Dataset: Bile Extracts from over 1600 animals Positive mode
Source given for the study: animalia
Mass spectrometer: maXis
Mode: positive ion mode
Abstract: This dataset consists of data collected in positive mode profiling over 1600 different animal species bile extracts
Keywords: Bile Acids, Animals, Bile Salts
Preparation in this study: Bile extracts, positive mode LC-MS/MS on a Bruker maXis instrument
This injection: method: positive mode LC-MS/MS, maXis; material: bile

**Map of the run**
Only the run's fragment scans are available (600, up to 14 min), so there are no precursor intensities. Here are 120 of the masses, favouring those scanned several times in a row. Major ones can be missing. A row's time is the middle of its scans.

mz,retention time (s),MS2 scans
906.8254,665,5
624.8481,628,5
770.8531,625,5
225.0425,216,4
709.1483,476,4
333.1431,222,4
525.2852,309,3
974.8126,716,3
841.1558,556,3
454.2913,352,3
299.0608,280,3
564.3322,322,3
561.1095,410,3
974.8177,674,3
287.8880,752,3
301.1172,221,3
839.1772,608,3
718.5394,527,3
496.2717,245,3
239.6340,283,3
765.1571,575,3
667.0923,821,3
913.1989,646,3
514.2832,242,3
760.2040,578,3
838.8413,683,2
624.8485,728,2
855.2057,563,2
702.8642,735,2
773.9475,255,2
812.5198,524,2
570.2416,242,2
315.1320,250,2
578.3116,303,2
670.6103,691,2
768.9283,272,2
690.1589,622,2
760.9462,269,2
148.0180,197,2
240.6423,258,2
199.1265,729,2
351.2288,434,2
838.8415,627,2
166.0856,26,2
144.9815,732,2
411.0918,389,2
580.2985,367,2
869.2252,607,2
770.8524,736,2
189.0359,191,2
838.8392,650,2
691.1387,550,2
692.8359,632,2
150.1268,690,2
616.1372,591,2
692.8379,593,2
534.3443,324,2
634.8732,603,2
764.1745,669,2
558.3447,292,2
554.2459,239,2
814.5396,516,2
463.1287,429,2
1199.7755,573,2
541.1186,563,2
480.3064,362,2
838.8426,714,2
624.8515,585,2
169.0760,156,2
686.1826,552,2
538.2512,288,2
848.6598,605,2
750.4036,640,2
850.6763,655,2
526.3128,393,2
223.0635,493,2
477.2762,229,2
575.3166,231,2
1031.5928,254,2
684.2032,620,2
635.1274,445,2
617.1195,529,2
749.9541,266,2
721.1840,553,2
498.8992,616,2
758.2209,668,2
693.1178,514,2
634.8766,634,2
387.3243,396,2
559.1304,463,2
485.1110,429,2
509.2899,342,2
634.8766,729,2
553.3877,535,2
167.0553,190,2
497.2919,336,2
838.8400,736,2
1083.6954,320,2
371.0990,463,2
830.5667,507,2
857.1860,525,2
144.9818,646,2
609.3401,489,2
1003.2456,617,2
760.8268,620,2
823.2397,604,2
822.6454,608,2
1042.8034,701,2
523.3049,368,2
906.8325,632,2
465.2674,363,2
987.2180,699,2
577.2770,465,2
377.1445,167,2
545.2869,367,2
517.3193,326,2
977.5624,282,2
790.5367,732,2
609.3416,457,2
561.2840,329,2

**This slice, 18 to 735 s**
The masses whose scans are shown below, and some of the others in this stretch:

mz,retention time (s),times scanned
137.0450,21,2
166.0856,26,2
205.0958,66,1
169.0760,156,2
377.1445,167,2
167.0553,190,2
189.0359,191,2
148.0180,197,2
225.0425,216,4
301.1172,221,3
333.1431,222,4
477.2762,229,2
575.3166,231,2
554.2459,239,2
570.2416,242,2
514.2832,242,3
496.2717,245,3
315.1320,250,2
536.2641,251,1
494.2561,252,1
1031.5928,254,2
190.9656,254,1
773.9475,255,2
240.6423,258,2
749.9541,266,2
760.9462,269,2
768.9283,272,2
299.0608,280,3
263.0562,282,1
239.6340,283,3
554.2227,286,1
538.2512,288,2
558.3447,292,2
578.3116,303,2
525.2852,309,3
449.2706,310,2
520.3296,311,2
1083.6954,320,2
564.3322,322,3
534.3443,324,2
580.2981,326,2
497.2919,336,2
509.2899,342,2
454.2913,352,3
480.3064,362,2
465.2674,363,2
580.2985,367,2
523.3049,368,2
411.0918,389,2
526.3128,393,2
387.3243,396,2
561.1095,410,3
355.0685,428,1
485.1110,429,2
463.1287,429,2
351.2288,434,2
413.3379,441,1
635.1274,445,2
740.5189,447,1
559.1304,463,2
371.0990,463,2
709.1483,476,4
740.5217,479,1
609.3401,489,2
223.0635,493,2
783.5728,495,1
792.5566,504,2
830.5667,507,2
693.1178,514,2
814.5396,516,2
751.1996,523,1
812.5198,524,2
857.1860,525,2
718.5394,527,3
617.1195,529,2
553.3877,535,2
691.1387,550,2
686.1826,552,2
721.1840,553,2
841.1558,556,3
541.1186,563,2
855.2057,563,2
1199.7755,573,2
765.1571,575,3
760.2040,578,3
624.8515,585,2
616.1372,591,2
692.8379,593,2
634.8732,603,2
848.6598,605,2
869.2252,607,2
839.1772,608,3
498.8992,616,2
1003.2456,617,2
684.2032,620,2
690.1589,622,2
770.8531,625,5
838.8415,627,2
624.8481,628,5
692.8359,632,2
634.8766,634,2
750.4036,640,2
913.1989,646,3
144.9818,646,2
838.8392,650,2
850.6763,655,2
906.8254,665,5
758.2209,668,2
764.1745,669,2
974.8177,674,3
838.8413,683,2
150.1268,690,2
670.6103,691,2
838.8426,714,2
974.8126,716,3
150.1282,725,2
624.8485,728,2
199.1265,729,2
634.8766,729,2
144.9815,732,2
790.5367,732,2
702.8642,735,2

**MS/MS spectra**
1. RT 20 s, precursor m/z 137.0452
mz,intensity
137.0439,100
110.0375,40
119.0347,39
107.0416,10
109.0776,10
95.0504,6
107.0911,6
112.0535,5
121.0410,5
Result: Likely formula C5H4N4O ([M+H]+, ion C5H5N4O+).

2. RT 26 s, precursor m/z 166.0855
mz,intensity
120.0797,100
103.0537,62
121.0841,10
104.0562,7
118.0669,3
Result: Likely formula C9H11NO2 ([M+H]+, ion C9H12NO2+). A better scan would help confirm this. Confidence 0.89.
Peak formulas, by exact mass:
  120.0797 C8H10N+ (CH2O2 lost)
  103.0537 C8H7+ (CH5NO2 lost)
Chance of each structure for C9H11NO2 [M+H]+:
  Phenylalanine, NC(Cc1ccccc1)C(=O)O: 0.44
  not listed: 0.56

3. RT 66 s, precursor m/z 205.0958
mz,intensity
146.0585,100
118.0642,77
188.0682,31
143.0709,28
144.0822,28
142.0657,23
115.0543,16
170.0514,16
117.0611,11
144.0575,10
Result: Likely formula C11H12N2O2 ([M+H]+, ion C11H13N2O2+). Confidence 0.94.
Peak formulas, by exact mass:
  188.0682 C11H10NO2+ (NH3 lost)
  146.0585 C9H8NO+ (C2H5NO lost)
  142.0657 C10H8N+ (CH5NO2 lost)
  118.0642 C8H8N+ (C3H5NO2 lost)
  115.0543 C9H7+ (C2H6N2O2 lost)

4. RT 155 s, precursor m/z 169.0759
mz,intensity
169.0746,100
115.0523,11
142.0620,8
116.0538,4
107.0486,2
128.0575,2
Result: Ion formula C11H9N2+; adduct and structure open. A better scan would help confirm this.

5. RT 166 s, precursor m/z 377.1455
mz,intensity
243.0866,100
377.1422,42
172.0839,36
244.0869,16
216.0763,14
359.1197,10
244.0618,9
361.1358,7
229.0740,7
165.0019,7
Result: Likely Riboflavin, Cc1cc2nc3c(=O)[nH]c(=O)nc-3n(CC(O)C(O)C(O)CO)c2cc1C (C17H20N4O6, [M+H]+). Confidence 0.79. Likely class: Pteridines and derivatives.
Peak formulas, by exact mass:
  377.1422 C17H21N4O6+ precursor
  244.0869 C16H10N3+
  229.0740 C16H9N2+
  216.0763 C11H10N3O2+
Chance of each structure for C17H20N4O6 [M+H]+:
  Riboflavin, Cc1cc2nc3c(=O)[nH]c(=O)nc-3n(CC(O)C(O)C(O)CO)c2cc1C: 0.79
  Cc1cc2nc3[nH]c(=O)n(CC(O)C(O)C(O)CO)c(=O)c3nc2cc1C: 0.06
  Cc1cc2nc(-c3nnco3)c(=O)n(CC(O)C(O)C(O)CO)c2cc1C: 0.04
  not listed: 0.11

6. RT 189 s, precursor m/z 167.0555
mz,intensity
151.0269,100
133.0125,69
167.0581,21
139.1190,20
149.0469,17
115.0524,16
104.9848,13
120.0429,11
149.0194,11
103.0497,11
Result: Ion formula probably C5H11O6+. A better scan would help confirm this. Much of the strong signal is not assigned to this ion.

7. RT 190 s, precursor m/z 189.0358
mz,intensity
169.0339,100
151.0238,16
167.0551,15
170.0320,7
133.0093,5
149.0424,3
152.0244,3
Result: Ion formula probably C5H10NaO6+. Another ion of the same compound would help confirm this. Much of the strong signal is not assigned to this ion.

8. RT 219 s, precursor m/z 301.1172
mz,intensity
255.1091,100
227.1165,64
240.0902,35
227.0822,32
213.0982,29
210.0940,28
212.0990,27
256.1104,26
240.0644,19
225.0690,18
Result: Likely formula C16H16N2O4 ([M+H]+, ion C16H17N2O4+). Confidence 0.79.
Peak formulas, by exact mass:
  255.1091 C15H15N2O2+ (CH2O2 lost)
  240.0644 C14H10NO3+ (C2H7NO lost)
  227.1165 C14H15N2O+ (C2H2O3 lost)
  227.0822 C13H11N2O2+ (C3H6O2 lost)

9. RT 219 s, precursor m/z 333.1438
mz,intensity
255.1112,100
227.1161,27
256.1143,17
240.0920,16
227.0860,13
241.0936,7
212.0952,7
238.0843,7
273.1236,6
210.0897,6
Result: Likely formula C17H20N2O5 ([M+H]+, ion C17H21N2O5+). Confidence 0.89.
Peak formulas, by exact mass:
  273.1236 C15H17N2O3+ (C2H4O2 lost)
  255.1112 C15H15N2O2+ (C2H6O3 lost)
  238.0843 C15H12NO2+
  227.1161 C14H15N2O+
  210.0897 C14H12NO+

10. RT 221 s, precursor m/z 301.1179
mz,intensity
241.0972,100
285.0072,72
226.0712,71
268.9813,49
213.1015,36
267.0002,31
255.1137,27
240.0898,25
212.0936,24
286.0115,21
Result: Likely formula C16H16N2O4 ([M+H]+, ion C16H17N2O4+). A better scan would help confirm this. Confidence 0.90.
Peak formulas, by exact mass:
  255.1137 C15H15N2O2+ (CH2O2 lost)
  241.0972 C14H13N2O2+ (C2H4O2 lost)
  213.1015 C13H13N2O+ (C3H4O3 lost)

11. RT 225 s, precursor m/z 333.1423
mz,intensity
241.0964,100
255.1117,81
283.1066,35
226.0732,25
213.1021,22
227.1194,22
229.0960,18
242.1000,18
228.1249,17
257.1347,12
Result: Ion formula probably C17H21N2O5+. Another ion of the same compound would help confirm this. Confidence 0.75.
Peak formulas, by exact mass:
  283.1066 C16H15N2O3+
  255.1117 C15H15N2O2+ (C2H6O3 lost)
  241.0964 C14H13N2O2+ (C3H8O3 lost)
  229.0960 C13H13N2O2+
  213.1021 C13H13N2O+

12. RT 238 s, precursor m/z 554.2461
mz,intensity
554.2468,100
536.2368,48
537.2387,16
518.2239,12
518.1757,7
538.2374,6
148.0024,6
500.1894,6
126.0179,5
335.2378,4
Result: Losses from the precursor: H2O to 536.2368, 2 H2O to 518.2239.

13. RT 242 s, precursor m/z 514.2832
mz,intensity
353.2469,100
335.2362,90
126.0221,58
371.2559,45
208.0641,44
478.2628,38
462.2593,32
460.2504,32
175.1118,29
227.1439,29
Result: [M+H]+ of C26H43NO7S; best candidate, uncertain: 7-oxo-taurodeoxycholate, CC(CCC(=O)NCCS(=O)(=O)O)C1CCC2C3C(=O)CC4CC(O)CCC4(C)C3CC(O)C12C. Confidence 0.66.
Peak formulas, by exact mass:
  478.2628 C26H40NO5S+ (2 H2O lost)
  460.2504 C26H38NO4S+ (3 H2O lost)
  371.2559 C24H35O3+
  208.0641 C7H14NO4S+
  175.1118 C12H15O+
  126.0221 C2H8NO3S+
Chance of each structure for C26H43NO7S [M+H]+:
  7-oxo-taurodeoxycholate, CC(CCC(=O)NCCS(=O)(=O)O)C1CCC2C3C(=O)CC4CC(O)CCC4(C)C3CC(O)C12C: 0.66
  not listed: 0.34

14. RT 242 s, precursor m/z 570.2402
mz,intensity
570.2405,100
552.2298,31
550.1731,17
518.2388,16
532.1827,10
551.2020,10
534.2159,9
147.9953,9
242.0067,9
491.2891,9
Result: Losses from the precursor: H2O to 552.2298, 2 H2O to 534.2159.

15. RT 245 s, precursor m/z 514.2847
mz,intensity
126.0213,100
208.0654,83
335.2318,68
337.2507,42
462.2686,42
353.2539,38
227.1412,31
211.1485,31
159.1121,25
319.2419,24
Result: Ion formula probably C26H44NO7S+. Confidence 0.88.
Peak formulas, by exact mass:
  353.2539 C17H37O7+
  337.2507 C24H33O+
  227.1412 C16H19O+
  126.0213 C2H8NO3S+

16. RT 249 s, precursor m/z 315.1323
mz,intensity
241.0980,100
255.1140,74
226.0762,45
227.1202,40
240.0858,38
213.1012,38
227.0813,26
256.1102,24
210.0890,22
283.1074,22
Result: Likely formula C17H18N2O4 ([M+H]+, ion C17H19N2O4+). Confidence 0.89.
Peak formulas, by exact mass:
  283.1074 C16H15N2O3+ (CH4O lost)
  255.1140 C15H15N2O2+ (C2H4O2 lost)
  241.0980 C14H13N2O2+ (C3H6O2 lost)
  227.0813 C13H11N2O2+ (C4H8O2 lost)
  213.1012 C13H13N2O+
  210.0890 C14H12NO+

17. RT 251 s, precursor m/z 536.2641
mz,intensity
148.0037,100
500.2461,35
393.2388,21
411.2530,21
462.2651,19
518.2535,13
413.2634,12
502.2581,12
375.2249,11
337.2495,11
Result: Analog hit: Taurocholic acid | CC(CCC(=O)NCCS(=O)(=O)O)C1CCC2C3C(O)CC4CC(O)CCC4(C)C3CC(O)C12C | [M+Na]+ | delta -2.0157 | -H2. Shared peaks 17, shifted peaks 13. That gives C26H43NO7S ([M+Na]+). Reads as two fewer hydrogens (one more ring or double bond). The scaffold is a hypothesis.
Peak formulas, by exact mass:
  518.2535 C26H41NNaO6S+ (H2O lost)
  413.2634 C24H38NaO4+

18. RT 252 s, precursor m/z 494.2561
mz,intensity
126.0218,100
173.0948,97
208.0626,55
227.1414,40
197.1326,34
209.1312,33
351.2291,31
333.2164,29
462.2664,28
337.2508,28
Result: Ion formula probably C26H40NO6S+. Confidence 0.71. Likely class: Steroids and steroid derivatives.
Peak formulas, by exact mass:
  351.2291 C24H31O2+
  337.2508 C24H33O+
  227.1414 C16H19O+
  209.1312 C16H17+
  208.0626 C7H14NO4S+
  197.1326 C15H17+
  173.0948 C12H13O+
  126.0218 C2H8NO3S+

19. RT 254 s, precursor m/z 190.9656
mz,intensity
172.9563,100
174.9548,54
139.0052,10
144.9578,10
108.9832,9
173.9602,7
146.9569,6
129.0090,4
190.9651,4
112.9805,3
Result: Likely formula C7H4Cl2O2 ([M+H]+, ion C7H5Cl2O2+). Confidence 0.98. Likely class: Benzene and substituted derivatives.
Peak formulas, by exact mass:
  190.9651 C7H5Cl2O2+ precursor
  172.9563 C7H3Cl2O+ (H2O lost)
Chance of each structure for C7H4Cl2O2 [M+H]+:
  2,4-Dichlorobenzoic acid, O=C(O)c1ccc(Cl)cc1Cl: 0.45
  2,6-dichlorobenzoic acid, O=C(O)c1c(Cl)cccc1Cl: 0.05
  2,5-dichlorobenzoic acid, O=C(O)c1cc(Cl)ccc1Cl: 0.05
  not listed: 0.45

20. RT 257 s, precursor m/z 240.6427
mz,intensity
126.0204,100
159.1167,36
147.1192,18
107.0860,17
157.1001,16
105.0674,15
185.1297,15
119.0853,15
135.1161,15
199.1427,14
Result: No annotation.

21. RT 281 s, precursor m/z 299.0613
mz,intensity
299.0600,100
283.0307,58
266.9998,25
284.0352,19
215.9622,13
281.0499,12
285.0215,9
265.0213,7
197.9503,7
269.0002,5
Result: Losses from the precursor: H2O to 281.0499.

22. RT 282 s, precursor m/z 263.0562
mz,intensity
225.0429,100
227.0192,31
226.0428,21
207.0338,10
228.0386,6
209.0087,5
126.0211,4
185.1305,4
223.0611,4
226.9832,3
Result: Likely siloxane background ion. Confidence 0.95.

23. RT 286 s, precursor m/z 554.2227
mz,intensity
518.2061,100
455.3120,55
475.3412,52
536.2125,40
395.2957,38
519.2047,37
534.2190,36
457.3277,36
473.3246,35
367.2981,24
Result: Losses from the precursor: H2O to 536.2125, HF to 534.2190.

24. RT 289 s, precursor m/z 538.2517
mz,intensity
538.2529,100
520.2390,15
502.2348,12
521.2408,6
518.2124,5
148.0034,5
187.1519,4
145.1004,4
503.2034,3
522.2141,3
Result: Losses from the precursor: H2O to 520.2390.

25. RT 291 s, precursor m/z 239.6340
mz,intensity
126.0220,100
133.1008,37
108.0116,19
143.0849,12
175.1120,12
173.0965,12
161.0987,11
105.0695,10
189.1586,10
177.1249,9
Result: Not annotated.

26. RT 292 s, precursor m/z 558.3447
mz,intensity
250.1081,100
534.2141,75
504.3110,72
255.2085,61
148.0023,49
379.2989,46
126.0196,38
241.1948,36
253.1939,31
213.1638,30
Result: Likely formula C29H51NO7S ([M+H]+, ion C29H52NO7S+). Confidence 0.89. Likely class: Steroids and steroid derivatives. A better scan would help confirm this.
Peak formulas, by exact mass:
  504.3110 C29H46NO4S+ (3 H2O lost)
  255.2085 C19H27+
  253.1939 C19H25+
  241.1948 C18H25+
  213.1638 C16H21+
  126.0196 C5H4NO3+
Chance of each structure for C29H51NO7S [M+H]+:
  CC(CCCC(C)C1CCC2C3C(O)CC4CC(O)CCC4(C)C3CC(O)C12C)C(=O)NCCS(=O)(=O)O: 0.09
  CC(CCCC(C)C1C(O)CC2C3C(O)CC4CC(O)CCC4(C)C3CCC21C)C(=O)NCCS(=O)(=O)O (in silico): 0.05
  not listed: 0.86

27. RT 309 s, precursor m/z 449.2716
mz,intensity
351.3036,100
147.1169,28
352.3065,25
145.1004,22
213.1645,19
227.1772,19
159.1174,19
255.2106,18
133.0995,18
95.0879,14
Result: Ion formula probably C26H41O4S+. Confidence 0.50.
Peak formulas, by exact mass:
  351.3036 C26H39+ (H2O4S lost)
  227.1772 C17H23+
  159.1174 C12H15+
  147.1169 C11H15+
  145.1004 C11H13+
  133.0995 C10H13+

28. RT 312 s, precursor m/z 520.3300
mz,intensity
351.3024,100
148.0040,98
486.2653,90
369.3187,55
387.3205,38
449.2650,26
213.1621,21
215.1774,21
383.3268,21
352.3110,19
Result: Ion formula probably C26H50NO7S+. A better scan would help confirm this. Confidence 0.82.
Peak formulas, by exact mass:
  369.3187 C23H45OS+
  215.1774 C16H23+
  213.1621 C16H21+

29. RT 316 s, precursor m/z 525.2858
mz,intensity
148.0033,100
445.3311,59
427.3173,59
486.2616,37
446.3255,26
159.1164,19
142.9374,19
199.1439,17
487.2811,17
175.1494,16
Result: Ion formula C26H46NaO7S+; adduct and structure open. A better scan would help confirm this.

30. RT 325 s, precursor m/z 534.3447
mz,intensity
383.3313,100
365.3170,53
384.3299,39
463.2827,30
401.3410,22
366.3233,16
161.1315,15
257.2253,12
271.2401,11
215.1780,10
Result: Ion formula probably C27H52NO7S+. Confidence 0.69.
Peak formulas, by exact mass:
  463.2827 C27H43O4S+
  401.3410 C24H49O2S+
  384.3299 C23H46NOS+
  383.3313 C24H47OS+
  271.2401 C20H31+
  257.2253 C19H29+
  215.1780 C16H23+
  161.1315 C12H17+

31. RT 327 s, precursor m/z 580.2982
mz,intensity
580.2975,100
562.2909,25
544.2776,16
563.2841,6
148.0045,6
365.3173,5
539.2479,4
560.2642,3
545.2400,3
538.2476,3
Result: Losses from the precursor: H2O to 562.2909, 2 H2O to 544.2776, C3H6 to 538.2476.

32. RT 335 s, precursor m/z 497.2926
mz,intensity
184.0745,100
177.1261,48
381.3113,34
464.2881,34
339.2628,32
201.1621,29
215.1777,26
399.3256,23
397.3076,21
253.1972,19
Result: No confident match or formula.

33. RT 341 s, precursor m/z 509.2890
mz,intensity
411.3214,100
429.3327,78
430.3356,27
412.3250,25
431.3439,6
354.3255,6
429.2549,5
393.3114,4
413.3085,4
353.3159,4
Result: Likely formula C26H46O6S ([M+Na]+, ion C26H46NaO6S+). Confidence 0.94. Likely class: Steroids and steroid derivatives.
Peak formulas, by exact mass:
  429.3327 C26H46NaO3+ (SO3 lost)
  411.3214 C26H44NaO2+ (H2O4S lost)
  393.3114 C23H46NaOS+

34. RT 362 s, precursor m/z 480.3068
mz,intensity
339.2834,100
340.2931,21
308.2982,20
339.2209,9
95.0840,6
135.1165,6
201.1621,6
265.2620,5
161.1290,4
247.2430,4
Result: Ion formula C23H47NO7P+; adduct and structure open.

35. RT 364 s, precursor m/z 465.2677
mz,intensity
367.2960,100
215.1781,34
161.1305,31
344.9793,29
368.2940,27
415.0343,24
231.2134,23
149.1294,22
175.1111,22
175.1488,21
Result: Unassigned.

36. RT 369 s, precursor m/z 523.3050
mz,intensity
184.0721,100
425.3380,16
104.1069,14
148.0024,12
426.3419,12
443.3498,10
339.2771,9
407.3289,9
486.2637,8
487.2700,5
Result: Losses from the precursor: SO3 to 443.3498. By mass alone: 104.1069 C5H14NO+.

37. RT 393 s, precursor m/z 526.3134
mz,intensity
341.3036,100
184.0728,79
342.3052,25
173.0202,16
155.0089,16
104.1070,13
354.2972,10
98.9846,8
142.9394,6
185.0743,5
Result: Tentatively the lipid LPS 18:0 (C24H48NO9P, [M+H]+). Confidence 0.57.
Peak formulas, by exact mass:
  354.2972 C21H40NO3+
  341.3036 C21H41O3+
  184.0728 C5H15NO4P+
  173.0202 C3H10O6P+
  155.0089 C3H8O5P+
  104.1070 C5H14NO+
  98.9846 H4O4P+

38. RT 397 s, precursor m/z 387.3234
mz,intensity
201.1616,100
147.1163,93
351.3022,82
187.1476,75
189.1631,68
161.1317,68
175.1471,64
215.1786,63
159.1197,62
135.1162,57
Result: Level 3: related to the [M+H-H2O]+ ion of a known compound, CC(CCC(O)C(C)C(=O)O)C1CCC2C3C(O)CC4CC(O)CCC4(C)C3CCC12C, with -CH2O2 (-46.0055 Da). 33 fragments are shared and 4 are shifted. Ion formula C26H43O2+. The link is tentative.
Peak formulas, by exact mass:
  351.3022 C26H39+ (2 H2O lost)
  215.1786 C16H23+
  201.1616 C15H21+
  189.1631 C14H21+
  187.1476 C14H19+
  175.1471 C13H19+
  161.1317 C12H17+
  147.1163 C11H15+
  135.1162 C10H15+

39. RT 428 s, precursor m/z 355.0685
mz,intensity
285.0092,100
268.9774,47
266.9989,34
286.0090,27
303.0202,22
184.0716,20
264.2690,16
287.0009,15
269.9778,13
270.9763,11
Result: Likely siloxane background ion. Confidence 0.95.

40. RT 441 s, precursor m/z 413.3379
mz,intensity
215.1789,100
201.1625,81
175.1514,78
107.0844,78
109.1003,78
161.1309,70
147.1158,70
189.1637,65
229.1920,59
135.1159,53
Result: Ion formula C28H45O2+; adduct and structure open. Confidence 0.98.
Peak formulas, by exact mass:
  229.1920 C17H25+
  215.1789 C16H23+
  201.1625 C15H21+
  189.1637 C14H21+
  161.1309 C12H17+
  147.1158 C11H15+
  135.1159 C10H15+
  109.1003 C8H13+
  107.0844 C8H11+

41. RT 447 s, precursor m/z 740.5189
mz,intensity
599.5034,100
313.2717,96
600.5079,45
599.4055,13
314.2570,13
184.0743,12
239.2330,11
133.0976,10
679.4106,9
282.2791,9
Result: Ion formula C41H75NO8P+; adduct and structure open. Confidence 0.99. Likely class: Glycerophospholipids.
Peak formulas, by exact mass:
  599.5034 C39H67O4+
  599.4055 C33H60O7P+
  313.2717 C19H37O3+
  282.2791 C18H36NO+

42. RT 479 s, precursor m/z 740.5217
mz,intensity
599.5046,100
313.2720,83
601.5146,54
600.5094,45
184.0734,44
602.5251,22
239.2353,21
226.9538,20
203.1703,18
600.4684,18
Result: Ion formula C41H75NO8P+; adduct and structure open. Confidence 0.97. Likely class: Glycerophospholipids.
Peak formulas, by exact mass:
  601.5146 C39H69O4+
  600.4684 C34H67NO5P+
  599.5046 C39H67O4+
  313.2720 C19H37O3+
  239.2353 C16H31O+

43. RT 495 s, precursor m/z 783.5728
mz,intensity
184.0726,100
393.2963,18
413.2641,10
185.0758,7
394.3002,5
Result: Tentatively the lipid PC 36:4 (C44H80NO8P, [M+H]+). The selected precursor is its M+1 isotope peak. Confidence 0.62.

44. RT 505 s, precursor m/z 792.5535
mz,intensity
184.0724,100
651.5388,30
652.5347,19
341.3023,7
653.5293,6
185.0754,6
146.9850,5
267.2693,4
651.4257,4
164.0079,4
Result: Ion formula C45H79NO8P+; adduct and structure open. Confidence 0.97. Likely class: Glycerophospholipids.
Peak formulas, by exact mass:
  652.5347 C39H75NO4P+
  341.3023 C21H41O3+
  267.2693 C18H35O+
  184.0724 C5H15NO4P+
  146.9850 C4H4O4P+

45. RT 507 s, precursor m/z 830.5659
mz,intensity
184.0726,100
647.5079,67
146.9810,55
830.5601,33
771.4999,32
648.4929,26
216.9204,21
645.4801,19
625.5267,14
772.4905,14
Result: Tentatively the lipid PC 40:8 (C48H80NO8P, [M+H]+). Confidence 0.56.
Peak formulas, by exact mass:
  830.5601 C48H81NO8P+ precursor
  772.4905 C44H71NO8P+ (C4H10 lost)
  771.4999 C45H72O8P+ (C3H9N lost)
  184.0726 C5H15NO4P+

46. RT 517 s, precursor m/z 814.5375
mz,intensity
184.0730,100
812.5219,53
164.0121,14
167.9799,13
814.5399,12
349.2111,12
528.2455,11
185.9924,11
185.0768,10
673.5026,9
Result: Ion formula probably C45H78NNaO8P+. Another ion of the same compound would help confirm this. Confidence 0.68.
Peak formulas, by exact mass:
  814.5399 C45H78NNaO8P+ precursor
  528.2455 C27H40NNaO6P+
  185.9924 C4H6NNaO4P+
  167.9799 C4H4NNaO3P+

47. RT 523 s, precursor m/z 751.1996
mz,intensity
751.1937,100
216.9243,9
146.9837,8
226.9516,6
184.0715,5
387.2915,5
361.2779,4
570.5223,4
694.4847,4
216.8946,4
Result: Unassigned.

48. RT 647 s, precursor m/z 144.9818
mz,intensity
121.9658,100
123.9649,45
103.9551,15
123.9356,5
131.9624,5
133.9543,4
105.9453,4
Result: Likely inorganic or metal-containing ion. Confidence 0.80.

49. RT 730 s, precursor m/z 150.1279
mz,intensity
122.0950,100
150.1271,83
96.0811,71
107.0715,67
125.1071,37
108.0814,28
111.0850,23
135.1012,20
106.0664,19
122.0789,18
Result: Ion formula C10H16N+; adduct and structure open. A better scan would help confirm this. Confidence 0.98.
Peak formulas, by exact mass:
  150.1271 C10H16N+ precursor
  122.0950 C8H12N+ (C2H4 lost)
  108.0814 C7H10N+ (C3H6 lost)
  96.0811 C6H10N+ (C4H6 lost)

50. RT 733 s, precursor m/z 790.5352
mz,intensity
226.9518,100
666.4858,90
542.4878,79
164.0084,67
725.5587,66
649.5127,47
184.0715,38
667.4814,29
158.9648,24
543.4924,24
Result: Ion formula probably C45H77NO8P+.

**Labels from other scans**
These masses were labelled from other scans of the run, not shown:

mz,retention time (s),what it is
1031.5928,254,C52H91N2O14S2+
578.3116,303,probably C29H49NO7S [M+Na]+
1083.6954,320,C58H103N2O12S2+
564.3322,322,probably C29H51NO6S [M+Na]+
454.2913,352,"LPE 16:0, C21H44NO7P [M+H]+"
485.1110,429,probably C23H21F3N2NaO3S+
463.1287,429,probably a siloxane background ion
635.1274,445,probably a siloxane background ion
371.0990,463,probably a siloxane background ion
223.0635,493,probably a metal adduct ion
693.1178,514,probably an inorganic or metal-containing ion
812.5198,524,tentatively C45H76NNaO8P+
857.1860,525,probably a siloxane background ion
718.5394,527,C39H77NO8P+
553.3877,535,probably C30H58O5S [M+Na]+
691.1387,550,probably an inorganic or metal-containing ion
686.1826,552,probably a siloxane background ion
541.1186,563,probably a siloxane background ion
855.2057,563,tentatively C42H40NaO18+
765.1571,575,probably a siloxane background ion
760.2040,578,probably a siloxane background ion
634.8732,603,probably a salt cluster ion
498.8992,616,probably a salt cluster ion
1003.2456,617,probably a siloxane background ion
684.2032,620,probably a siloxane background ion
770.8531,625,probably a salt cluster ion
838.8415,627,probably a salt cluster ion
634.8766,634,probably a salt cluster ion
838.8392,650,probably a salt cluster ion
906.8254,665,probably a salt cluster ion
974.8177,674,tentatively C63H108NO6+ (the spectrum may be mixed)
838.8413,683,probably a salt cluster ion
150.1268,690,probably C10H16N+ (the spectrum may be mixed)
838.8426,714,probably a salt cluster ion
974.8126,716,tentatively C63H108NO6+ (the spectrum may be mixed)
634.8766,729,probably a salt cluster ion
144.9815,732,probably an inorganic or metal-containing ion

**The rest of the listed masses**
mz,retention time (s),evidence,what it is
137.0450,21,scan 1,probably C5H4N4O [M+H]+
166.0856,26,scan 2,probably C9H11NO2 [M+H]+
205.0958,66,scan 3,probably C11H12N2O2 [M+H]+
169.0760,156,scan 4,probably C11H9N2+
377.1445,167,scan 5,"likely Riboflavin, C17H20N4O6 [M+H]+"
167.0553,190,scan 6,tentatively C5H11O6+ (the spectrum may be mixed)
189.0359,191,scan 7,tentatively C5H10NaO6+ (the spectrum may be mixed)
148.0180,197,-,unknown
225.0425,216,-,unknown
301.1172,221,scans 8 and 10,probably C16H16N2O4 [M+H]+
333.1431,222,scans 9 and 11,probably C17H20N2O5 [M+H]+
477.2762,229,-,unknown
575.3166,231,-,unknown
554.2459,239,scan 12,unknown
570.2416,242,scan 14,unknown
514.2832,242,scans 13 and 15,"tentatively 7-oxo-taurodeoxycholate, C26H43NO7S [M+H]+"
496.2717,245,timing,probably [M+H-H2O]+ of the molecule that gives 514.2832 (tentatively 7-oxo-taurodeoxycholate)
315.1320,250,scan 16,probably C17H18N2O4 [M+H]+
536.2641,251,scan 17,probably C26H43NO7S [M+Na]+
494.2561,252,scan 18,tentatively C26H40NO6S+
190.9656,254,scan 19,probably C7H4Cl2O2 [M+H]+
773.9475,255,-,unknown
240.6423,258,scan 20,unknown
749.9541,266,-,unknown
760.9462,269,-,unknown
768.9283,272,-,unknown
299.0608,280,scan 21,unknown
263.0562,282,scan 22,probably a siloxane background ion
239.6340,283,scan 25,unknown
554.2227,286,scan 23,unknown
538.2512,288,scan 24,unknown
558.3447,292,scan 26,probably C29H51NO7S [M+H]+
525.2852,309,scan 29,probably C26H46NaO7S+
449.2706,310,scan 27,tentatively C26H41O4S+
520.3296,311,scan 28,tentatively C26H50NO7S+
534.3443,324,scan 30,tentatively C27H52NO7S+
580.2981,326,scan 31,unknown
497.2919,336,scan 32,unknown
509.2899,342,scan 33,probably C26H46O6S [M+Na]+
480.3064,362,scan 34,probably C23H47NO7P+
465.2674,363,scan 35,unknown
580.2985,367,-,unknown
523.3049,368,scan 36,unknown
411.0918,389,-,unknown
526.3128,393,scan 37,"tentatively LPS 18:0, C24H48NO9P [M+H]+"
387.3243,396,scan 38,C26H43O2+
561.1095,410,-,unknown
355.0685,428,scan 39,probably a siloxane background ion
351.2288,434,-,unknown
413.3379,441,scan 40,C28H45O2+
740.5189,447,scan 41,C41H75NO8P+
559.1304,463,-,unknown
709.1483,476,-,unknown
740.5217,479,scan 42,C41H75NO8P+
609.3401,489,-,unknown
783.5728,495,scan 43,perhaps an isotope peak of C44H81NO8P+
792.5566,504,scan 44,C45H79NO8P+
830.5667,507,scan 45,"tentatively PC 40:8, C48H80NO8P [M+H]+"
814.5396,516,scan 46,tentatively C45H78NNaO8P+
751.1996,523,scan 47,unknown
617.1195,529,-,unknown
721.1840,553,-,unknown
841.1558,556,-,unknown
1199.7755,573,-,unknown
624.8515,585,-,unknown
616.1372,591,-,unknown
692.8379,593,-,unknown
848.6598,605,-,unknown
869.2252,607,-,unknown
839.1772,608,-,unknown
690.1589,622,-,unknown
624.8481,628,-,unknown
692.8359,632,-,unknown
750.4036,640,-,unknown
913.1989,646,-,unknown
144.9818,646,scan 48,probably an inorganic or metal-containing ion
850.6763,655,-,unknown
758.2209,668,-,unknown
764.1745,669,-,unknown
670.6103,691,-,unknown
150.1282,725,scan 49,probably C10H16N+
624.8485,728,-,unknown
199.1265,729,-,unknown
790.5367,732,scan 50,tentatively C45H77NO8P+
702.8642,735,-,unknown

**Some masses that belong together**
- At 242 s, 2 masses probably come from one molecule, tentatively 7-oxo-taurodeoxycholate (C26H43NO7S): 514.2832 [M+H]+ and 496.2717 [M+H-H2O]+.